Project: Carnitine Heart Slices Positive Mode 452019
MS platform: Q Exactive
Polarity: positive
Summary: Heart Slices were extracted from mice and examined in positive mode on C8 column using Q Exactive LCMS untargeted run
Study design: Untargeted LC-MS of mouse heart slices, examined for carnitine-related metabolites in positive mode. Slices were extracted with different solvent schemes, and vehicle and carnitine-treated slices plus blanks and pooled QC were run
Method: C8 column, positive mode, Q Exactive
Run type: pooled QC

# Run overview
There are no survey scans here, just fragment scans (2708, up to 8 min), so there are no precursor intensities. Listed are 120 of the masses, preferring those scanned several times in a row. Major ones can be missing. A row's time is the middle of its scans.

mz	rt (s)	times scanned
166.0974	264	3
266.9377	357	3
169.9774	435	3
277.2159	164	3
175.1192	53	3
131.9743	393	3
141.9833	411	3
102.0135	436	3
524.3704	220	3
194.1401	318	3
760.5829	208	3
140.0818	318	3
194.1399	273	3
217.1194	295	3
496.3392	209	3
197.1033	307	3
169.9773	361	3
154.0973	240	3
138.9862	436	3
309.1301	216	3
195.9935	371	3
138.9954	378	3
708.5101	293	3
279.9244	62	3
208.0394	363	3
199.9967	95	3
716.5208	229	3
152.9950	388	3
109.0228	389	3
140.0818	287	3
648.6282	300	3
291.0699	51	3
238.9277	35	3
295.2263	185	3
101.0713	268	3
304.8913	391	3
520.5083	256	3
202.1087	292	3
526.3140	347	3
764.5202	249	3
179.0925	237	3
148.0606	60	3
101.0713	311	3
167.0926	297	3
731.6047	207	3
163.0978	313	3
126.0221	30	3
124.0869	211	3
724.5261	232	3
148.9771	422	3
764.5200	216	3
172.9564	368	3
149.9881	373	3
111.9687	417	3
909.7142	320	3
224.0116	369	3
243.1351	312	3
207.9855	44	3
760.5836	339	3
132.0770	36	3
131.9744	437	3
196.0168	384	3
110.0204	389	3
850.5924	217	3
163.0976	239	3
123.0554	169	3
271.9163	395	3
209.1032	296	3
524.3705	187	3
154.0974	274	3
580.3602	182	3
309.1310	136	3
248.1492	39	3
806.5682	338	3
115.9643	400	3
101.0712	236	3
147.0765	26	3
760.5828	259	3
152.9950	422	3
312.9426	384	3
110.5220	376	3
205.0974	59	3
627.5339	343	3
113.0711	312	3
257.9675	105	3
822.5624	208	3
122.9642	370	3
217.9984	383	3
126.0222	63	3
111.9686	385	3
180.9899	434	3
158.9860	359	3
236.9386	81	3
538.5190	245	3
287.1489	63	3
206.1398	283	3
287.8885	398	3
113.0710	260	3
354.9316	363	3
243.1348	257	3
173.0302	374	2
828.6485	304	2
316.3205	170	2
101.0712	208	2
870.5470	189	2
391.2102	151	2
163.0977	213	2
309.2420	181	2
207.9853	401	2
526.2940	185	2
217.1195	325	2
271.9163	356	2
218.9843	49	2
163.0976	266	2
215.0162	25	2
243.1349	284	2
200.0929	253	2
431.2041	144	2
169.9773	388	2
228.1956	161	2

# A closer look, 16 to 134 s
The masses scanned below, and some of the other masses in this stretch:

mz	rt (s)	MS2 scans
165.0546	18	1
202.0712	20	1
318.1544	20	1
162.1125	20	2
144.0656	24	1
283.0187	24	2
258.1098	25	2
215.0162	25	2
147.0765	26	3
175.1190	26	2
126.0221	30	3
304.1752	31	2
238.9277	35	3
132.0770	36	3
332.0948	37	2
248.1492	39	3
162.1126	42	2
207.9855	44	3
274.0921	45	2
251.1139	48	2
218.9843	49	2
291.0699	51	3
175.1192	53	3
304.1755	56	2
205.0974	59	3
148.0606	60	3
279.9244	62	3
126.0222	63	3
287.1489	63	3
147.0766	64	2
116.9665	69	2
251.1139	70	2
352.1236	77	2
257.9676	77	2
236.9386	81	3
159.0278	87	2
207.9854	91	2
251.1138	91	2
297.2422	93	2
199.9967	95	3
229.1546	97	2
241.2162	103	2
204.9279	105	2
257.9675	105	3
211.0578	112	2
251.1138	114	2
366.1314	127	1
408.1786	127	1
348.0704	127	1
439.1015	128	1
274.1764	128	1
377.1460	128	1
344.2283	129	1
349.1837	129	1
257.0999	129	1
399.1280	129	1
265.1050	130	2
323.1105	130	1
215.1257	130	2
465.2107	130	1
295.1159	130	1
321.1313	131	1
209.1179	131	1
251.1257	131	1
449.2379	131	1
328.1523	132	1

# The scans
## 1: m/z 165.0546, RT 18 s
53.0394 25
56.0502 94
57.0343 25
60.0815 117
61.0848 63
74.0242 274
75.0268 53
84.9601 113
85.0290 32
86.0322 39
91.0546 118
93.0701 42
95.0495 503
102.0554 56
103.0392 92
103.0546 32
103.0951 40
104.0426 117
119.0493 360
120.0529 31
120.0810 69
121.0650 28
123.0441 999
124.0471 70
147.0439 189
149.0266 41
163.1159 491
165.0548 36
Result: Composition C9H9O3+; not identified further.
Peak formulas, by exact mass:
- 165.0548 C9H9O3+ precursor
- 147.0439 C9H7O2+ (H2O lost)
- 123.0441 C7H7O2+ (C2H2O lost)
- 119.0493 C8H7O+ (CH2O2 lost)
- 95.0495 C6H7O+ (C3H2O2 lost)
- 93.0701 C7H9+ (C2O3 lost)
- 91.0546 C7H7+ (C2H2O3 lost)

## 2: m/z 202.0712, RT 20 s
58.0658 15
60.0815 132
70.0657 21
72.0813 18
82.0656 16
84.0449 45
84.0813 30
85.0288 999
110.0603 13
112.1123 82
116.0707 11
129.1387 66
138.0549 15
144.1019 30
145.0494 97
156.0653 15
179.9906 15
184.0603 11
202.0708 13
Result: Best ion formula, uncertain: C8H12NO5+.
Peak formulas, by exact mass:
- 202.0708 C8H12NO5+ precursor
- 145.0494 C6H9O4+ (C2H3NO lost)
- 85.0288 C4H5O2+
- 84.0449 C4H6NO+

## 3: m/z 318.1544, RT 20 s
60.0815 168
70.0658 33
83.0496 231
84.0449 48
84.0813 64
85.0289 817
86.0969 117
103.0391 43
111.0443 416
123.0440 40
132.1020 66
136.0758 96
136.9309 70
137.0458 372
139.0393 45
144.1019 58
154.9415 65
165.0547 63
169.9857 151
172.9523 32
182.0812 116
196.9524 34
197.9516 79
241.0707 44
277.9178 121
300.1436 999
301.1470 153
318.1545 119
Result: Best ion formula, uncertain: C14H24NO7+.
Peak formulas, by exact mass:
- 318.1545 C14H24NO7+ precursor
- 300.1436 C14H22NO6+ (H2O lost)
- 241.0707 C11H13O6+
- 182.0812 C9H12NO3+
- 165.0547 C9H9O3+
- 144.1019 C7H14NO2+
- 139.0393 C7H7O3+
- 137.0458 C4H9O5+
- 136.0758 C8H10NO+
- 132.1020 C6H14NO2+
- 123.0440 C7H7O2+
- 111.0443 C6H7O2+
- 103.0391 C4H7O3+
- 86.0969 C5H12N+
- 85.0289 C4H5O2+
- 84.0813 C5H10N+
- 84.0449 C4H6NO+
- 83.0496 C5H7O+
- 60.0815 C3H10N+

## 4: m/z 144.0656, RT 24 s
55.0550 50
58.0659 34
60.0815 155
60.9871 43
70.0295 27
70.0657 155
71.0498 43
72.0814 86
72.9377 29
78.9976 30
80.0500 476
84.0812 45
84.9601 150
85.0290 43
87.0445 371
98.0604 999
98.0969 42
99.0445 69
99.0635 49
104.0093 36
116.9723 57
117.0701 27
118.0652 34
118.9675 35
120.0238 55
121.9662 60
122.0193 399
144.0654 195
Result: Composition C6H10NO3+; not identified further.
Peak formulas, by exact mass:
- 144.0654 C6H10NO3+ precursor
- 99.0445 C5H7O2+ (CH3NO lost)
- 98.0604 C5H8NO+ (CH2O2 lost)
- 87.0445 C4H7O2+ (C2H3NO lost)
- 85.0290 C4H5O2+ (C2H5NO lost)
- 80.0500 C5H6N+ (CH2O2 + H2O lost)
- 72.0814 C4H10N+ (C2O3 lost)
- 71.0498 C4H7O+ (C2H3NO2 lost)
- 70.0657 C4H8N+ (C2H2O3 lost)
- 60.0815 C3H10N+ (C3O3 lost)
- 55.0550 C4H7+ (C2H3NO3 lost)

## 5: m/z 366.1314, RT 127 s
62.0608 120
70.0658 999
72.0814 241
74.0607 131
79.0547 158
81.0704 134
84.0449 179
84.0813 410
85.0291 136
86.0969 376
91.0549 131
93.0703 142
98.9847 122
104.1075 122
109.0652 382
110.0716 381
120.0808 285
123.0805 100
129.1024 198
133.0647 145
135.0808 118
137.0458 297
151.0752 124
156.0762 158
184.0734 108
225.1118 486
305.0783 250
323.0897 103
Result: Low-mass fragments fit 135.0808 C9H11O+, 120.0808 C8H10N+, 110.0716 C5H8N3+, 109.0652 C7H9O+, 104.1075 C5H14NO+, 93.0703 C7H9+, 91.0549 C7H7+, 86.0969 C5H12N+, 85.0291 C4H5O2+, 84.0813 C5H10N+, 84.0449 C4H6NO+, 81.0704 C6H9+, 79.0547 C6H7+, 74.0607 C3H8NO+, 72.0814 C4H10N+, 70.0658 C4H8N+, 62.0608 C2H8NO+. Often a marker: 120.0808 (phenylalanine immonium), 110.0716 (histidine immonium), 84.0813 (lysine or pipecolate immonium); isomers are possible.

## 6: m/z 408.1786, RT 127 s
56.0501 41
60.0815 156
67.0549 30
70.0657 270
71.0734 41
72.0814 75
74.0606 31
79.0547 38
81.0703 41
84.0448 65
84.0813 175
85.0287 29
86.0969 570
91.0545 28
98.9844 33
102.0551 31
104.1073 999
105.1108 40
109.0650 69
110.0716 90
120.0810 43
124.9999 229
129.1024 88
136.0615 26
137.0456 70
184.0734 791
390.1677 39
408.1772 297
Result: Candidate ion formulas, none certain: C17H23FN7O4+, score 0.89. Top candidate: [M+H]+ of C17H22FN7O4. Assuming C17H23FN7O4+: assigned ions: 137.0456 C5H5N4O+, 129.1024 C6H13N2O+, 120.0810 C8H10N+, 110.0716 C5H8N3+, 109.0650 C7H9O+, 104.1073 C5H14NO+, 86.0969 C5H12N+, 84.0813 C5H10N+, 84.0448 C4H6NO+, 81.0703 C6H9+, 72.0814 C4H10N+, 70.0657 C4H8N+, 60.0815 C3H10N+, 56.0501 C3H6N+.

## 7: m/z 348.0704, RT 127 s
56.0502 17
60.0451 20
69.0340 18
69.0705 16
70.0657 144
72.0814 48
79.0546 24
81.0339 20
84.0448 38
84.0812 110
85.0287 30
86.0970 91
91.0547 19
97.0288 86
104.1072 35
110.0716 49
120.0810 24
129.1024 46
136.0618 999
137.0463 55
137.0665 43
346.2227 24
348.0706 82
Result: [M+H]+ of C10H14N5O7P, probably adenosine 5'-monophosphate, Nc1ncnc2c1ncn2C1OC(COP(=O)(O)O)C(O)C1O. Class: Purine nucleotides.
Peak formulas, by exact mass:
- 348.0706 C10H15N5O7P+ precursor
- 137.0463 C5H5N4O+
- 129.1024 C6H13N2O+
- 110.0716 C5H8N3+
- 97.0288 C5H5O2+
- 86.0970 C5H12N+
- 84.0812 C5H10N+
- 72.0814 C4H10N+
- 70.0657 C4H8N+
Ranked candidates for C10H14N5O7P [M+H]+:
- adenosine 5'-monophosphate, Nc1ncnc2c1ncn2C1OC(COP(=O)(O)O)C(O)C1O (0.78)
- 2'-Adenylic acid, Nc1ncnc2c1ncn2C1OC(CO)C(O)C1OP(=O)(O)O (0.03)
- other (0.19)

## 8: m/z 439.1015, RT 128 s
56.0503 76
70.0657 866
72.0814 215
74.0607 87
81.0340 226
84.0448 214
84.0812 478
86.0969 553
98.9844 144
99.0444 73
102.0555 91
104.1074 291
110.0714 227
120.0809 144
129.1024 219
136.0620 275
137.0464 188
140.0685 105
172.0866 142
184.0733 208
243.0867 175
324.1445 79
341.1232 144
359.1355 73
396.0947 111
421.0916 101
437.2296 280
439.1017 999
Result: Best ion formula, uncertain: C17H20N4O8P+.
Peak formulas, by exact mass:
- 439.1017 C17H20N4O8P+ precursor
- 421.0916 C17H18N4O7P+ (H2O lost)
- 396.0947 C16H19N3O7P+ (HNCO lost)
- 359.1355 C17H19N4O5+ (HPO3 lost)
- 172.0866 C10H10N3+
- 137.0464 C5H5N4O+
- 129.1024 C6H13N2O+
- 120.0809 C8H10N+
- 110.0714 C5H8N3+
- 104.1074 C5H14NO+
- 102.0555 C4H8NO2+
- 99.0444 C5H7O2+
- 98.9844 H4O4P+
- 86.0969 C5H12N+
- 84.0812 C5H10N+
- 84.0448 C4H6NO+
- 81.0340 C5H5O+
- 74.0607 C3H8NO+
- 72.0814 C4H10N+
- 70.0657 C4H8N+
- 56.0503 C3H6N+
Ranked candidates for C17H19N4O8P [M+H]+:
- Cc1cc2nc3c(O)nc(=O)nc-3n(CC(O)C(O)C3COP(=O)(O)O3)c2cc1C (0.48)
- other (0.52)

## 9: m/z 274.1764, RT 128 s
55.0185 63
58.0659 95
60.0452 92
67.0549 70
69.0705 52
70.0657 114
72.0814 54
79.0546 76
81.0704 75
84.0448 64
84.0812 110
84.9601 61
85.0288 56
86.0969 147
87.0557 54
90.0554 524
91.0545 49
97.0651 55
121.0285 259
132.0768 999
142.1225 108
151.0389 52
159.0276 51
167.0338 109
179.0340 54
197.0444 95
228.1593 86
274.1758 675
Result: Candidate ion formulas, none certain: C12H24N3O4+, score 0.76. Top candidate: [M+H]+ of C12H23N3O4. Assuming C12H24N3O4+: fragments: 142.1225 C8H16NO+, 132.0768 C4H10N3O2+, 121.0285 C7H5O2+, 97.0651 C6H9O+, 91.0545 C7H7+, 90.0554 C3H8NO2+, 87.0557 C3H7N2O+, 86.0969 C5H12N+, 85.0288 C4H5O2+, 84.0812 C5H10N+, 84.0448 C4H6NO+, 81.0704 C6H9+, 79.0546 C6H7+, 72.0814 C4H10N+, 70.0657 C4H8N+, 69.0705 C5H9+, 67.0549 C5H7+, 60.0452 C2H6NO+, 58.0659 C3H8N+, 55.0185 C3H3O+.

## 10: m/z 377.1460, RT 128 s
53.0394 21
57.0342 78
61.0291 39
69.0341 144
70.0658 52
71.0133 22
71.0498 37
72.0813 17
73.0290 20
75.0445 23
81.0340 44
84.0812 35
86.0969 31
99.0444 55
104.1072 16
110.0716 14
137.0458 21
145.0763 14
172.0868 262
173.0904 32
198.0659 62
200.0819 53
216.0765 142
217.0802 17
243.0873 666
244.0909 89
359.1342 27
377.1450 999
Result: [M+H]+, C17H20N4O6, Cc1cc2nc3c(O)nc(=O)nc-3n(CC(O)C(O)C(O)CO)c2cc1C, Riboflavin [level 2]. Class: Pteridines and derivatives.
Peak formulas, by exact mass:
- 377.1450 C17H21N4O6+ precursor
- 216.0765 C11H10N3O2+
- 200.0819 C11H10N3O+
- 198.0659 C11H8N3O+
- 172.0868 C10H10N3+
- 99.0444 C5H7O2+
- 81.0340 C5H5O+
- 75.0445 C3H7O2+
- 73.0290 C3H5O2+
- 71.0498 C4H7O+
- 71.0133 C3H3O2+
- 69.0341 C4H5O+
- 61.0291 C2H5O2+
- 57.0342 C3H5O+
- 53.0394 C4H5+

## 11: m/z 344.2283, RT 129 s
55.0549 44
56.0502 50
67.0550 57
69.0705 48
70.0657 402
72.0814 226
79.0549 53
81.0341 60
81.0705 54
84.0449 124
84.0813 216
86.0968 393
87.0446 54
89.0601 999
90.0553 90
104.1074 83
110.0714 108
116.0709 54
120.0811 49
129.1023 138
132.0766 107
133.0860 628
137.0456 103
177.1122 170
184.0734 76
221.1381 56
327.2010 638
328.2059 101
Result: Best ion formula, uncertain: C14H34NO8+. Class: Organooxygen compounds. This scan alone may not settle the call.
Peak formulas, by exact mass:
- 327.2010 C14H31O8+ (NH3 lost)
- 177.1122 C8H17O4+
- 137.0456 C4H9O5+
- 133.0860 C6H13O3+
- 89.0601 C4H9O2+
- 87.0446 C4H7O2+
- 81.0705 C6H9+
- 81.0341 C5H5O+
- 79.0549 C6H7+
- 69.0705 C5H9+
- 67.0550 C5H7+
- 55.0549 C4H7+

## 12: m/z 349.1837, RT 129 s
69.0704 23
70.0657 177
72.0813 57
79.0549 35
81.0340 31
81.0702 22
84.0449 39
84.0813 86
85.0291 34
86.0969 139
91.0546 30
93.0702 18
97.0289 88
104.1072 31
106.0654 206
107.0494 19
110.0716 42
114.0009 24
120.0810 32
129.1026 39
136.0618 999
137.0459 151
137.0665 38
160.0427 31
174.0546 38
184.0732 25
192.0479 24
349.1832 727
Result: Low-mass fragments fit 106.0654 C7H8N+, 97.0289 C5H5O2+, 86.0969 C5H12N+, 84.0813 C5H10N+, 72.0813 C4H10N+, 70.0657 C4H8N+. Often a marker: 70.0657 (proline immonium); isomers are possible.

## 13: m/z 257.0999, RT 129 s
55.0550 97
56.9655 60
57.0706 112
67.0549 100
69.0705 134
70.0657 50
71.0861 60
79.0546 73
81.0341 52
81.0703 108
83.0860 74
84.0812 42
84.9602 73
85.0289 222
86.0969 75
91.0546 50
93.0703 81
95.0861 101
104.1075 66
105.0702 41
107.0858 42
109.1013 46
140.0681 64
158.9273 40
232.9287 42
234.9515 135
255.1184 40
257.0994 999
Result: Low-mass fragments fit 107.0858 C8H11+, 105.0702 C8H9+, 104.1075 C5H14NO+, 95.0861 C7H11+, 93.0703 C7H9+, 91.0546 C7H7+, 86.0969 C5H12N+, 85.0289 C4H5O2+, 84.0812 C5H10N+, 83.0860 C6H11+, 81.0703 C6H9+, 81.0341 C5H5O+, 79.0546 C6H7+, 71.0861 C5H11+, 70.0657 C4H8N+, 69.0705 C5H9+, 67.0549 C5H7+, 57.0706 C4H9+, 55.0550 C4H7+. Often a marker: 104.1075 (choline), 91.0546 (benzyl or tropylium), 86.0969 (leucine or isoleucine immonium); isomers are possible.

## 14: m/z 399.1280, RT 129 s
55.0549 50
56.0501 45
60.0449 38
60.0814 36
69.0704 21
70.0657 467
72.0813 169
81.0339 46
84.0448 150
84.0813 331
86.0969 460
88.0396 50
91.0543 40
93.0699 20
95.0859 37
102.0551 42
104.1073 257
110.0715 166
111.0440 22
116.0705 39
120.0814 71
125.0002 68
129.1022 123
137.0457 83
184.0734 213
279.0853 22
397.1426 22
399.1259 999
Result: Elutes with scan 10, and the two masses fit one molecule, C17H20N4O6, as [M+H]+ there and [M+Na]+ here. From this scan alone: Candidate ion formulas, none certain: C12H24N4O9P+, score 0.12. Low-mass fragments fit 120.0814 C8H10N+, 116.0705 C5H10NO2+, 110.0715 C5H8N3+, 104.1073 C5H14NO+, 102.0551 C4H8NO2+, 95.0859 C7H11+, 91.0543 C7H7+, 88.0396 C3H6NO2+, 86.0969 C5H12N+, 84.0813 C5H10N+, 84.0448 C4H6NO+, 81.0339 C5H5O+, 72.0813 C4H10N+, 70.0657 C4H8N+, 60.0814 C3H10N+, 60.0449 C2H6NO+, 56.0501 C3H6N+, 55.0549 C4H7+. Often a marker: 120.0814 (phenylalanine immonium), 110.0715 (histidine immonium), 104.1073 (choline); isomers are possible.

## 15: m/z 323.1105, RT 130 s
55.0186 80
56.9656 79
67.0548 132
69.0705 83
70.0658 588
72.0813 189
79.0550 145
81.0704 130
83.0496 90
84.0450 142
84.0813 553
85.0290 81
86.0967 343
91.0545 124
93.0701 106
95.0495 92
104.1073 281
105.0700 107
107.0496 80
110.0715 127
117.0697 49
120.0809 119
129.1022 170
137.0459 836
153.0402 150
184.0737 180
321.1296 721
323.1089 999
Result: Low-mass fragments fit 120.0809 C8H10N+, 117.0697 C9H9+, 110.0715 C5H8N3+, 107.0496 C7H7O+, 105.0700 C8H9+, 104.1073 C5H14NO+, 95.0495 C6H7O+, 93.0701 C7H9+, 91.0545 C7H7+, 86.0967 C5H12N+, 85.0290 C4H5O2+, 84.0813 C5H10N+, 84.0450 C4H6NO+, 83.0496 C5H7O+, 81.0704 C6H9+, 79.0550 C6H7+, 72.0813 C4H10N+, 70.0658 C4H8N+, 69.0705 C5H9+, 67.0548 C5H7+, 55.0186 C3H3O+. Often a marker: 110.0715 (histidine immonium), 104.1073 (choline), 84.0813 (lysine or pipecolate immonium); isomers are possible.

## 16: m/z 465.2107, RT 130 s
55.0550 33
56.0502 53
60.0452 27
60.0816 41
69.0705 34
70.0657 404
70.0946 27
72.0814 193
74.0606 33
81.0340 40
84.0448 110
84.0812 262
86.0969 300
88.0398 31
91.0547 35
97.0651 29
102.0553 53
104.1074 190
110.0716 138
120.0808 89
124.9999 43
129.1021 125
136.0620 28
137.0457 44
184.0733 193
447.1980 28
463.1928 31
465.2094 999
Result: Low-mass fragments fit 136.0620 C5H6N5+, 120.0808 C8H10N+, 110.0716 C5H8N3+, 104.1074 C5H14NO+, 102.0553 C4H8NO2+, 97.0651 C6H9O+, 91.0547 C7H7+, 88.0398 C3H6NO2+, 86.0969 C5H12N+, 84.0812 C5H10N+, 84.0448 C4H6NO+, 81.0340 C5H5O+, 74.0606 C3H8NO+, 72.0814 C4H10N+, 70.0657 C4H8N+, 69.0705 C5H9+, 60.0816 C3H10N+, 60.0452 C2H6NO+, 56.0502 C3H6N+, 55.0550 C4H7+. Often a marker: 120.0808 (phenylalanine immonium), 110.0716 (histidine immonium), 104.1074 (choline); isomers are possible.

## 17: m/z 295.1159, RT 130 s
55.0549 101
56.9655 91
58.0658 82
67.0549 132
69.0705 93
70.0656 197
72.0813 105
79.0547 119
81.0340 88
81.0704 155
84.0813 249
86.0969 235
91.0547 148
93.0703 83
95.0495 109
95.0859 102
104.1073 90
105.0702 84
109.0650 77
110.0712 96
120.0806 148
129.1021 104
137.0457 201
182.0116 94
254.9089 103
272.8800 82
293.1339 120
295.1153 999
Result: Low-mass fragments fit 120.0806 C8H10N+, 110.0712 C5H8N3+, 109.0650 C7H9O+, 105.0702 C8H9+, 104.1073 C5H14NO+, 95.0859 C7H11+, 95.0495 C6H7O+, 93.0703 C7H9+, 91.0547 C7H7+, 86.0969 C5H12N+, 84.0813 C5H10N+, 81.0704 C6H9+, 81.0340 C5H5O+, 79.0547 C6H7+, 72.0813 C4H10N+, 70.0656 C4H8N+, 69.0705 C5H9+, 67.0549 C5H7+, 58.0658 C3H8N+, 55.0549 C4H7+. Often a marker: 120.0806 (phenylalanine immonium), 110.0712 (histidine immonium), 104.1073 (choline); isomers are possible.

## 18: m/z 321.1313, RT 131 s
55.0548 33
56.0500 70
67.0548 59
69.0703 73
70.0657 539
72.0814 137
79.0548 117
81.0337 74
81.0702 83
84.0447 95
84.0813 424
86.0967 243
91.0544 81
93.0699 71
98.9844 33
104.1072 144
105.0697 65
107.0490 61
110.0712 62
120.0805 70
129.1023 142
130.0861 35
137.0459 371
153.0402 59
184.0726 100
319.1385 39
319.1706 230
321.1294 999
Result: Low-mass fragments fit 120.0805 C8H10N+, 110.0712 C5H8N3+, 105.0697 C8H9+, 104.1072 C5H14NO+, 93.0699 C7H9+, 91.0544 C7H7+, 86.0967 C5H12N+, 84.0813 C5H10N+, 84.0447 C4H6NO+, 81.0702 C6H9+, 81.0337 C5H5O+, 79.0548 C6H7+, 72.0814 C4H10N+, 70.0657 C4H8N+, 69.0703 C5H9+, 67.0548 C5H7+, 56.0500 C3H6N+, 55.0548 C4H7+. Often a marker: 104.1072 (choline), 91.0544 (benzyl or tropylium), 84.0813 (lysine or pipecolate immonium); isomers are possible.

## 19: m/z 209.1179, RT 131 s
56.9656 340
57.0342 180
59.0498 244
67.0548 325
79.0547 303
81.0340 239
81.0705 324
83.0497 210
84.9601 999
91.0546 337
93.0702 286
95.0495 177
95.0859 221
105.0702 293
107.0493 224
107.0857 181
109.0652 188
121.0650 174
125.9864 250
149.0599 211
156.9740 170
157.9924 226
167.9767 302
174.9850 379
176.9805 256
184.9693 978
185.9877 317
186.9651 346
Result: Best ion formula, uncertain: C12H17O3+. This scan alone may not settle the call.
Peak formulas, by exact mass:
- 149.0599 C9H9O2+ (C3H8O lost)
- 121.0650 C8H9O+ (C4H8O2 lost)
- 109.0652 C7H9O+
- 107.0857 C8H11+
- 107.0493 C7H7O+
- 105.0702 C8H9+
- 95.0859 C7H11+
- 95.0495 C6H7O+
- 93.0702 C7H9+
- 91.0546 C7H7+
- 83.0497 C5H7O+
- 81.0705 C6H9+
- 81.0340 C5H5O+
- 79.0547 C6H7+
- 67.0548 C5H7+
- 59.0498 C3H7O+
- 57.0342 C3H5O+

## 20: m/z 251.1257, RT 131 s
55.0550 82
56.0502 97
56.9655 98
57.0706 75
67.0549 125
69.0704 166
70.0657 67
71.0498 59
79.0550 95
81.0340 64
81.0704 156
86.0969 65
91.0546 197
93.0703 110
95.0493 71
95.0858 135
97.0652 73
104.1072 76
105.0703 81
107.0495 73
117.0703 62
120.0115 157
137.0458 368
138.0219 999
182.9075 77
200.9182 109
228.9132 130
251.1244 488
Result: Likely formula C12H20O4 ([M+Na]+, ion C12H20NaO4+). Much of the strong signal is not assigned to this ion.

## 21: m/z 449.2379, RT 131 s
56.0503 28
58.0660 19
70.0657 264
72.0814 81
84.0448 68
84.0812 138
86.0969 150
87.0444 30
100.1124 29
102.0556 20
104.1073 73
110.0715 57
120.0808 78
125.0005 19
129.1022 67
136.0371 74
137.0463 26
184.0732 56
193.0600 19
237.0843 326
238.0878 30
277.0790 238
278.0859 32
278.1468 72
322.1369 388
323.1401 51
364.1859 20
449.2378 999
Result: Low-mass fragments fit 137.0463 C5H5N4O+, 120.0808 C8H10N+, 110.0715 C5H8N3+, 104.1073 C5H14NO+, 102.0556 C4H8NO2+, 100.1124 C6H14N+, 87.0444 C4H7O2+, 86.0969 C5H12N+, 84.0812 C5H10N+, 84.0448 C4H6NO+, 72.0814 C4H10N+, 70.0657 C4H8N+, 58.0660 C3H8N+, 56.0503 C3H6N+. Often a marker: 120.0808 (phenylalanine immonium), 104.1073 (choline), 84.0812 (lysine or pipecolate immonium); isomers are possible.

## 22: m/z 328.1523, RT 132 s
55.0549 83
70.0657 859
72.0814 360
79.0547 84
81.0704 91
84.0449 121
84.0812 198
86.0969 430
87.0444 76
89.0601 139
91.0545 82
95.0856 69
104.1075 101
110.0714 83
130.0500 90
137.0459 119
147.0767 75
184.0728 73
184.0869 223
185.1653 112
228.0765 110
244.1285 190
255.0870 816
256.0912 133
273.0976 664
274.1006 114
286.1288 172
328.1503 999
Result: Low-mass fragments fit 147.0767 C5H11N2O3+, 130.0500 C5H8NO3+, 110.0714 C5H8N3+, 104.1075 C5H14NO+, 95.0856 C7H11+, 91.0545 C7H7+, 89.0601 C4H9O2+, 87.0444 C4H7O2+, 86.0969 C5H12N+, 84.0812 C5H10N+, 84.0449 C4H6NO+, 81.0704 C6H9+, 79.0547 C6H7+, 72.0814 C4H10N+, 70.0657 C4H8N+, 55.0549 C4H7+. Often a marker: 89.0601 (polyethylene glycol unit), 84.0812 (lysine or pipecolate immonium), 70.0657 (proline immonium); isomers are possible.

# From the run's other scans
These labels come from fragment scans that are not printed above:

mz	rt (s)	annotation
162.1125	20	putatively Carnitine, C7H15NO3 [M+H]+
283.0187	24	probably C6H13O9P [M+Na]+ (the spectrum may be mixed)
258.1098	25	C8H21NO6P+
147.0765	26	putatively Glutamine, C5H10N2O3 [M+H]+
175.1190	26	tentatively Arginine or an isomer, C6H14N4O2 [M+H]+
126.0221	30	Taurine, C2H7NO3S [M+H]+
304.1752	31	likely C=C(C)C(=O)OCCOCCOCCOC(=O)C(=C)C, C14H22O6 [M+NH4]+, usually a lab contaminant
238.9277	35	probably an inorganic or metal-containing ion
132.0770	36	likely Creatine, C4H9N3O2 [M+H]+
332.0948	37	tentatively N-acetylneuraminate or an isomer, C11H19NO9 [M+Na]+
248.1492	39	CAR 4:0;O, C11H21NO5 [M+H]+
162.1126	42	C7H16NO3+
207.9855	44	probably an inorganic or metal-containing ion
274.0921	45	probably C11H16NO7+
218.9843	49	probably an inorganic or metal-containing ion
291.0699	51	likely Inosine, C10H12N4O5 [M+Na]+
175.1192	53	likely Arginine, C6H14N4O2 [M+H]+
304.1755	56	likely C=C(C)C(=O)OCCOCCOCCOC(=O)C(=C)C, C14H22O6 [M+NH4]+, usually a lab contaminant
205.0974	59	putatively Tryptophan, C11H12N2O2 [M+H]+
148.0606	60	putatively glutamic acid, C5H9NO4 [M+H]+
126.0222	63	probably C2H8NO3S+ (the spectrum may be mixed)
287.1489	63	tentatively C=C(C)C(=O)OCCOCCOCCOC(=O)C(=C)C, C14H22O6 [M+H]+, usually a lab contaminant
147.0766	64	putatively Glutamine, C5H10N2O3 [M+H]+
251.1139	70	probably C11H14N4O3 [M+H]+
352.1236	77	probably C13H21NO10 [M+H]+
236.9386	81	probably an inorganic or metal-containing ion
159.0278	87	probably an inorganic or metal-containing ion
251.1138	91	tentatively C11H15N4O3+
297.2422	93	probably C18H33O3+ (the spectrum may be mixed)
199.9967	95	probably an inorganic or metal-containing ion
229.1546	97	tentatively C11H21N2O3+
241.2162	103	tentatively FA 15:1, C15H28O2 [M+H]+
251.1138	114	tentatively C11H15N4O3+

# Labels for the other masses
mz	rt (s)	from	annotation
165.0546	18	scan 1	C9H9O3+
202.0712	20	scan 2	tentatively C8H12NO5+
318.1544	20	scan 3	tentatively C14H24NO7+
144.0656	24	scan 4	C6H10NO3+
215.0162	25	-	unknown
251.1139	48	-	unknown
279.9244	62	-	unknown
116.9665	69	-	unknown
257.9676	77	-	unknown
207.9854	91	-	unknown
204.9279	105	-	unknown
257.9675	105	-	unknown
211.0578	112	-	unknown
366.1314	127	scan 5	unknown
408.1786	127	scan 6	unknown
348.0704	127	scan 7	likely adenosine 5'-monophosphate, C10H14N5O7P [M+H]+
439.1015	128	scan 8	tentatively C17H20N4O8P+
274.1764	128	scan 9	unknown
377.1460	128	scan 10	putatively Riboflavin, C17H20N4O6 [M+H]+
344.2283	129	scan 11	tentatively C14H34NO8+
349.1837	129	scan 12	unknown
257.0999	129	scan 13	unknown
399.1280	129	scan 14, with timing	probably [M+Na]+ of the molecule that gives 377.1460 (putatively Riboflavin)
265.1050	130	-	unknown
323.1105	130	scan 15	unknown
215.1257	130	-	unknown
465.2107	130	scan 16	unknown
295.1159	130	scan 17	unknown
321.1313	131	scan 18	unknown
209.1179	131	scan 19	tentatively C12H17O3+
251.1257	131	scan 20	probably C12H20O4 [M+Na]+ (the spectrum may be mixed)
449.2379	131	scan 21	unknown
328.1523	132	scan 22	unknown

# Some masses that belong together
- At 128 s, 2 masses probably come from one molecule, putatively Riboflavin (C17H20N4O6): 377.1460 [M+H]+ and 399.1280 [M+Na]+.